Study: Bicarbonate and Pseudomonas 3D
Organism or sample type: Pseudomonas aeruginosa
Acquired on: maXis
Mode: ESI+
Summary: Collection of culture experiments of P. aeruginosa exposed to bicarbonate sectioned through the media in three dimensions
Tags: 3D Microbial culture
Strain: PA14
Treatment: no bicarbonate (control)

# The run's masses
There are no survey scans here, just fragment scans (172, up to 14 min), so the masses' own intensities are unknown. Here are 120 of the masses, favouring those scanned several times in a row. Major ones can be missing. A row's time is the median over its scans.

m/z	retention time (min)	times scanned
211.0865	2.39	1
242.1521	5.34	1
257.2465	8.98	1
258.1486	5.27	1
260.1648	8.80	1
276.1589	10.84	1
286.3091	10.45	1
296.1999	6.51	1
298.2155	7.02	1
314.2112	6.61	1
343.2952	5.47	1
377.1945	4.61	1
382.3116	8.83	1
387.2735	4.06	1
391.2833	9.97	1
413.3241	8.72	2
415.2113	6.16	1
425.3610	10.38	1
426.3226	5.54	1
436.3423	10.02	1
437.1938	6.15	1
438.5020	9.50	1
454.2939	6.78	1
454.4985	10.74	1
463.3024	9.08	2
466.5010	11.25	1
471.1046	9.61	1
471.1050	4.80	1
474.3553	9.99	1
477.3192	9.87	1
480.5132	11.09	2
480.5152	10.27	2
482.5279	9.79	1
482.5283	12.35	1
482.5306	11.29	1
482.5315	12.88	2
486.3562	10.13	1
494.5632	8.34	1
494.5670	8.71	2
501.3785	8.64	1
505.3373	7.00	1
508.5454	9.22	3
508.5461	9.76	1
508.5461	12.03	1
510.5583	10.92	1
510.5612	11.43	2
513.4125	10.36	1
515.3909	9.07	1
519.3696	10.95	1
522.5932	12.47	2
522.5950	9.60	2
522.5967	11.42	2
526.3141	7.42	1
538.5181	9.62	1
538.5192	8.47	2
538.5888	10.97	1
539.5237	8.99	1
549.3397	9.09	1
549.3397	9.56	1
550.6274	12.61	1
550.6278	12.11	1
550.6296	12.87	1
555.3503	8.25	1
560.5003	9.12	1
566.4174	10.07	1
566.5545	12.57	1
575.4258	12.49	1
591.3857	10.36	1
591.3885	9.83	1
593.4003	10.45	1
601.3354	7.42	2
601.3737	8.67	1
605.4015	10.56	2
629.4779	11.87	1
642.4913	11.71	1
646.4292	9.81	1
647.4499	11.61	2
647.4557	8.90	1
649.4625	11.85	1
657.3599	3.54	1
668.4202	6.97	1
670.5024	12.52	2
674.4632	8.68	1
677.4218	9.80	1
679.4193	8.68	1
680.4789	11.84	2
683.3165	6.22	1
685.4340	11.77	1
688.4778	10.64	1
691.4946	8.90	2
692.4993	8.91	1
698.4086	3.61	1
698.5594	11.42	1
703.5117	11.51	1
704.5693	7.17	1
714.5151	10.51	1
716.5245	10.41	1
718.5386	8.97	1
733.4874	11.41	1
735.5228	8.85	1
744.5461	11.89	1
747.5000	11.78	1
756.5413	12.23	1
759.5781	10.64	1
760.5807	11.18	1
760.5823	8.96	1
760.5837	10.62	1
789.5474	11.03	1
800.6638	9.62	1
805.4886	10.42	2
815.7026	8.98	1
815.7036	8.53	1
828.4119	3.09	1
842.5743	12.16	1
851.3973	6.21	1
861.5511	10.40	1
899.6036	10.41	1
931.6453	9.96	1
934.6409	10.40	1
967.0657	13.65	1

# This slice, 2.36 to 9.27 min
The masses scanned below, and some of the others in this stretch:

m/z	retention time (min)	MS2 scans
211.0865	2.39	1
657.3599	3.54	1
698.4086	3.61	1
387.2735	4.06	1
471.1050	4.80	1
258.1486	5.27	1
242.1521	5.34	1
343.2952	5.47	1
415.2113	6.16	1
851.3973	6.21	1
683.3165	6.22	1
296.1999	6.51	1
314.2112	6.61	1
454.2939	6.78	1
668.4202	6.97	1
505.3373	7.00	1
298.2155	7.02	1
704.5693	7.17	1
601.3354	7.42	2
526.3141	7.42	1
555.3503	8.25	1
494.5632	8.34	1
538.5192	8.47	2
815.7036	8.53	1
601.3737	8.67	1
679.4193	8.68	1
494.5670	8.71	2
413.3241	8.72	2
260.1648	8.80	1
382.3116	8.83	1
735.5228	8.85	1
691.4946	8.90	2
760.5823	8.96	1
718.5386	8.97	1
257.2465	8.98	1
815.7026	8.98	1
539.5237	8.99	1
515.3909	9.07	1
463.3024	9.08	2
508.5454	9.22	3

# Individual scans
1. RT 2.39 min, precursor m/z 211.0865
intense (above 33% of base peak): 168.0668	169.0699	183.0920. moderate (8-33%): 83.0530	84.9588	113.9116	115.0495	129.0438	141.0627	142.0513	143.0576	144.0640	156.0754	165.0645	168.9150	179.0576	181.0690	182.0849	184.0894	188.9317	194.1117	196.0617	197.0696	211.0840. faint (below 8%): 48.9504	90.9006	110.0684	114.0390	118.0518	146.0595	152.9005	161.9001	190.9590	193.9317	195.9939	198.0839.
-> C13H11N2O+; most likely C13H10N2O as [M+H]+. No structure assigned. Estimated probability 0.94.
Chance of each structure:
  0.24 Pyocyanin, C[n+]1c2ccccc2nc2c([O-])cccc21 as [M+H]+
  0.13 1-Methoxyphenazine, COc1cccc2nc3ccccc3nc12 as [M+H]+
  0.08 C[n+]1c2ccccc2nc2cc(O)ccc21 as [M]+
  0.55 something else
Peak formulas, by exact mass:
  211.0840 precursor
  197.0696 C12H9N2O+
  196.0617 C12H8N2O+•
  183.0920 C12H11N2+
  168.0668 C11H8N2+•
  146.0595 C9H8NO+
  129.0438 C8H5N2+

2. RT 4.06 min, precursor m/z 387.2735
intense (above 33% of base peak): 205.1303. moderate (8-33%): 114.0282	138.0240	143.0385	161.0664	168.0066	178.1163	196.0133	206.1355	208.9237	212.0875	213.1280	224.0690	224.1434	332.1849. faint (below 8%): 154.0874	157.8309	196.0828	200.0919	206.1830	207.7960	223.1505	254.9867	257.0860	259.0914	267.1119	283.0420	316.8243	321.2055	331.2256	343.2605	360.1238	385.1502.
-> Ion formula C20H36N4NaO2+; adduct and structure open. This scan alone may not settle the call. Estimated probability 0.96.
Peak formulas, by exact mass:
  205.1303 C10H18N2NaO+

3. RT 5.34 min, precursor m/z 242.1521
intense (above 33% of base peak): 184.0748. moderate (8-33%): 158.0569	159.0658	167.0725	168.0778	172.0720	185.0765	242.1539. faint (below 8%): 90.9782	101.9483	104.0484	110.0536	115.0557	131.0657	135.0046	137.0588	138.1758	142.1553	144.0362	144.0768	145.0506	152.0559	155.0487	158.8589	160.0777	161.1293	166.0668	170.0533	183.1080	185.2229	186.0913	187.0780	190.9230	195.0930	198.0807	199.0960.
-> Candidate ion formulas, none certain: C16H20NO+ 0.28. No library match.

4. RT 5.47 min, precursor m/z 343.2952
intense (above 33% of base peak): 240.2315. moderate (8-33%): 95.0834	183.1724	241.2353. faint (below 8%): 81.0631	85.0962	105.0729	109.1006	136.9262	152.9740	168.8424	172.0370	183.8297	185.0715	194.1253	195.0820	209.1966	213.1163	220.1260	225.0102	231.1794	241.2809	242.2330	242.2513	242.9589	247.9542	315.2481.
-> Ion formula C19H39N2O3+; adduct and structure open. Estimated probability 1.00.
Peak formulas, by exact mass:
  240.2315 C15H30NO+
  109.1006 C8H13+

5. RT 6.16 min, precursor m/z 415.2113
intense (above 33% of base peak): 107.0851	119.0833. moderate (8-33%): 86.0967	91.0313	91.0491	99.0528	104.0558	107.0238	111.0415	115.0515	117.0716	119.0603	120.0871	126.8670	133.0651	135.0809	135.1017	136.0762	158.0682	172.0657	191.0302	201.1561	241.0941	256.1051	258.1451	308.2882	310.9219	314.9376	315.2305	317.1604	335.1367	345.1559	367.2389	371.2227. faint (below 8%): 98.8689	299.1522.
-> C22H32NaO6+; most likely C22H32O6 as [M+Na]+. No structure assigned. Estimated probability 0.81.
Chance of each structure for C22H32O6 [M+Na]+:
  0.31 CC(=O)OCC(=CC(=O)O)CCC1C(C=O)=CC(O)C2C(C)(C)CCCC12C
  0.69 something else
Peak formulas, by exact mass:
  191.0302 C8H8NaO4+
  135.1017 C6H15O3+
  135.0809 C9H11O+
  133.0651 C9H9O+
  111.0415 C4H8NaO2+
  107.0851 C8H11+

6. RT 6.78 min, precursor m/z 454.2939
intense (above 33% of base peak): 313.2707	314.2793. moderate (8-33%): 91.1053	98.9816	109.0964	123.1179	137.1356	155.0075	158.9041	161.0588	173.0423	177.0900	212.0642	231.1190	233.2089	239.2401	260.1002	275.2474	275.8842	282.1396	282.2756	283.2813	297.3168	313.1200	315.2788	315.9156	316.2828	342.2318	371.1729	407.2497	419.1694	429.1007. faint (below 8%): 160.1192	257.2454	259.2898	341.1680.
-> Ion formula probably C21H45NO7P+.

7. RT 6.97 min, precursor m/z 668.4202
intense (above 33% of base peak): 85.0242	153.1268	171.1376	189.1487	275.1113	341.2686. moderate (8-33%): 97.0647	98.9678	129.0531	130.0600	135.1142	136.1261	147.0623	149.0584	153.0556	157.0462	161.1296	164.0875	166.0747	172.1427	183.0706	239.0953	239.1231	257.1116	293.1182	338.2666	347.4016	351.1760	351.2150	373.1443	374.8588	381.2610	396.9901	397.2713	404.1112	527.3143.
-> Ion formula probably C32H62NO13+. Estimated probability 0.85.
Peak formulas, by exact mass:
  351.2150 C20H31O5+
  351.1760 C26H23O+
  341.2686 C20H37O4+
  338.2666 C20H36NO3+
  293.1182 C19H17O3+
  275.1113 C12H19O7+
  239.0953 C15H13NO2+•
  189.1487 C10H21O3+
  171.1376 C10H19O2+
  153.1268 C10H17O+
  153.0556 C8H9O3+
  149.0584 C9H9O2+
  97.0647 C6H9O+

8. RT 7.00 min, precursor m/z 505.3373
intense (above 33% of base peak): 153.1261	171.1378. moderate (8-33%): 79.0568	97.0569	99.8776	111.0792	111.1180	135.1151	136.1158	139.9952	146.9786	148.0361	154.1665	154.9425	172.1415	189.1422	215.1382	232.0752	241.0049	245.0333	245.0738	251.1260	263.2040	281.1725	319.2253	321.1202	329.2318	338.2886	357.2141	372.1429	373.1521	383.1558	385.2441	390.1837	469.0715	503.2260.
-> [M+H]+ of C26H48O9; probably Rha-C10-C10, CCCCCCCC(CC(=O)O)OC(=O)CC(CCCCCCC)OC1OC(C)C(O)C(O)C1O or a near isomer. Some main peaks are unassigned, so the spectrum may be mixed.

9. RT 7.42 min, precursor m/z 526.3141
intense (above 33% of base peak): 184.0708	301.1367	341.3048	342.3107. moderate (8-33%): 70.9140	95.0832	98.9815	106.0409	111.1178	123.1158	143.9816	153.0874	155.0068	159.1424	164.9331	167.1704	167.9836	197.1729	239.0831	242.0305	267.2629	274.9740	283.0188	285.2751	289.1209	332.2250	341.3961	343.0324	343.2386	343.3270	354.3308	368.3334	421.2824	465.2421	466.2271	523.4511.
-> A weak lead: LPS 18:0, C24H48NO9P, [M+H]+.

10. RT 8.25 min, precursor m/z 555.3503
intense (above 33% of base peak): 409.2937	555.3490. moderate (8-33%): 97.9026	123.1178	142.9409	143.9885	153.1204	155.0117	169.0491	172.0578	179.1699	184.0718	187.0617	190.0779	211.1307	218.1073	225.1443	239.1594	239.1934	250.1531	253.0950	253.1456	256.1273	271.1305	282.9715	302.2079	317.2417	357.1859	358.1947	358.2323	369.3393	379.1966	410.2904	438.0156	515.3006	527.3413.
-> Mass differences fit C6H10O4 to 409.2937. Small ions: 123.1178 C9H15+. No formula scored well. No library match.

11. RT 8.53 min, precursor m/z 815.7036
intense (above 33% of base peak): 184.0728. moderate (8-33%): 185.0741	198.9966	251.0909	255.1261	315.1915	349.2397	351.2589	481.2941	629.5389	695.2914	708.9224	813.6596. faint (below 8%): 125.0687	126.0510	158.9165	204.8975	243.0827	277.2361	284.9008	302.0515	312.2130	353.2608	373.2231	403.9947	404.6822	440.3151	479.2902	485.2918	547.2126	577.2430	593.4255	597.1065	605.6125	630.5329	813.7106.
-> Fragments are those of a sphingomyelin. Mass fits SM 42:1;O2, C47H95N2O6P, as [M+H]+.
Peak formulas, by exact mass:
  629.5389 C36H74N2O4P+
  373.2231 C18H34N2O4P+
  184.0728 C5H15NO4P+

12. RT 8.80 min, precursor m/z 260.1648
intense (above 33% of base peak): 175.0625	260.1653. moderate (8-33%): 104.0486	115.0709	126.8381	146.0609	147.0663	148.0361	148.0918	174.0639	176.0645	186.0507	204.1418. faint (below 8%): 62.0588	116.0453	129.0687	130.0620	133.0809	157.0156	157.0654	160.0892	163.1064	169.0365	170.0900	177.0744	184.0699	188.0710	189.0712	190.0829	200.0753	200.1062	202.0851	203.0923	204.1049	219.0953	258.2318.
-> C16H22NO2+; most likely C16H21NO2 as [M+H]+. No structure assigned. Estimated probability 0.94. Class: Quinolines and derivatives.
Chance of each structure for C16H21NO2 [M+H]+:
  0.21 2-heptyl-3-hydroxy-4(1H)-Quinolone, CCCCCCCc1nc2ccccc2c(O)c1O
  0.79 something else
Peak formulas, by exact mass:
  260.1653 precursor
  202.0851 C12H12NO2+
  200.1062 C13H14NO+
  188.0710 C11H10NO2+
  175.0625 C10H9NO2+•
  157.0654 C11H9O+
  146.0609 C9H8NO+
  129.0687 C10H9+
  104.0486 C7H6N+
  62.0588 C2H8NO+

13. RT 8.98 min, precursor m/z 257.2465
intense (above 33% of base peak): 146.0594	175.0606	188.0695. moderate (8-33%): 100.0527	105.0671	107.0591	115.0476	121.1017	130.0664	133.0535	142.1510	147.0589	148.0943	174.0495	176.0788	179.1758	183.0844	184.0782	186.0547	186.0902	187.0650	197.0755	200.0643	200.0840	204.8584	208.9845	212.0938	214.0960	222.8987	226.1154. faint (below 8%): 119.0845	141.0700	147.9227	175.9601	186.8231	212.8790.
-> No formula scored well. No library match.

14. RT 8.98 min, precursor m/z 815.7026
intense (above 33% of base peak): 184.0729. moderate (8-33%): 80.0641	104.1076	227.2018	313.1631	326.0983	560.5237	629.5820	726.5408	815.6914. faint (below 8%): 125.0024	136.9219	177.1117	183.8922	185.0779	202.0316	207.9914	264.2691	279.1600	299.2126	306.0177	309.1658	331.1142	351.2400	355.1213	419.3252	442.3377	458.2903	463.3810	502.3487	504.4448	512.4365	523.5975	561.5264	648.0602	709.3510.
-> [M+H]+ of SM 42:1;O2, C47H95N2O6P (rule-based lipid annotation).
Peak formulas, by exact mass:
  815.6914 precursor
  561.5264 C37H69O3+
  264.2691 C18H34N+
  227.2018 C14H27O2+
  184.0729 C5H15NO4P+
  104.1076 C5H14NO+

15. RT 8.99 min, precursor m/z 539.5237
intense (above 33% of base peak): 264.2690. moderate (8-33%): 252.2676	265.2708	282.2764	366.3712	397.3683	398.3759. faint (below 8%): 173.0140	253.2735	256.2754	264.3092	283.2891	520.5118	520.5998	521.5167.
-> Likely the lipid Cer 34:1;O2 (C34H67NO3, [M+H]+). The selected precursor is its M+1 isotope peak. Estimated probability 0.71.

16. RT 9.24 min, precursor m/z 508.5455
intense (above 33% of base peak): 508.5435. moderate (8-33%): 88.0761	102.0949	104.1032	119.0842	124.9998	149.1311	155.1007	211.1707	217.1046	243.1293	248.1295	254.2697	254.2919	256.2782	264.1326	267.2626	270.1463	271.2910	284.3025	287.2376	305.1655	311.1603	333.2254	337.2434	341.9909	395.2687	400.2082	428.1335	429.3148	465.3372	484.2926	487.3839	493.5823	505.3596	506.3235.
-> Ion formula probably C34H70NO+. This scan alone may not settle the call. Some main peaks are unassigned, so the spectrum may be mixed.

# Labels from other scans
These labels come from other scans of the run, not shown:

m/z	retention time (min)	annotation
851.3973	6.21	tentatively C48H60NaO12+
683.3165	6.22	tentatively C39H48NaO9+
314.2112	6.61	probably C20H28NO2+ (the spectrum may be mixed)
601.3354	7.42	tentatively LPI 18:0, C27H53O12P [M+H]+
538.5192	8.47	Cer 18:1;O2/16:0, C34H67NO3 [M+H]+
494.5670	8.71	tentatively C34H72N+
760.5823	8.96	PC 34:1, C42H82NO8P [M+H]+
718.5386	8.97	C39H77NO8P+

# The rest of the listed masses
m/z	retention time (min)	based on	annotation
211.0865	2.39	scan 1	probably C13H10N2O [M+H]+
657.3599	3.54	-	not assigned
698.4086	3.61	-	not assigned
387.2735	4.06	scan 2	probably C20H36N4NaO2+
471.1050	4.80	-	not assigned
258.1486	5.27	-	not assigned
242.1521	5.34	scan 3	not assigned
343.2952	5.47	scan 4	C19H39N2O3+
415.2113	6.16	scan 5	probably C22H32O6 [M+Na]+
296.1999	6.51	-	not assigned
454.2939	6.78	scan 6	tentatively C21H45NO7P+
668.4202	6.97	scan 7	tentatively C32H62NO13+
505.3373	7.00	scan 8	likely Rha-C10-C10 or an isomer, C26H48O9 [M+H]+ (the spectrum may be mixed)
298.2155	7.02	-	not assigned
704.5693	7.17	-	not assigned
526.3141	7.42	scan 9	tentatively LPS 18:0, C24H48NO9P [M+H]+
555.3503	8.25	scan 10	not assigned
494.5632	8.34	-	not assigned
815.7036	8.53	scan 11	SM 42:1;O2, C47H95N2O6P [M+H]+
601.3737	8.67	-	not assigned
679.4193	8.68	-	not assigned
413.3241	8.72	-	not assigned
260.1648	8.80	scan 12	probably C16H21NO2 [M+H]+
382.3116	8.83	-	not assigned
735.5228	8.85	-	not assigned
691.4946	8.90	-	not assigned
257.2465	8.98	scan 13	not assigned
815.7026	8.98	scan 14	SM 42:1;O2, C47H95N2O6P [M+H]+
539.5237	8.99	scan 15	perhaps an isotope peak of C34H68NO3+
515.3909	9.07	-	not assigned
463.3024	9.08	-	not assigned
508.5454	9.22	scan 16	tentatively C34H70NO+ (the spectrum may be mixed)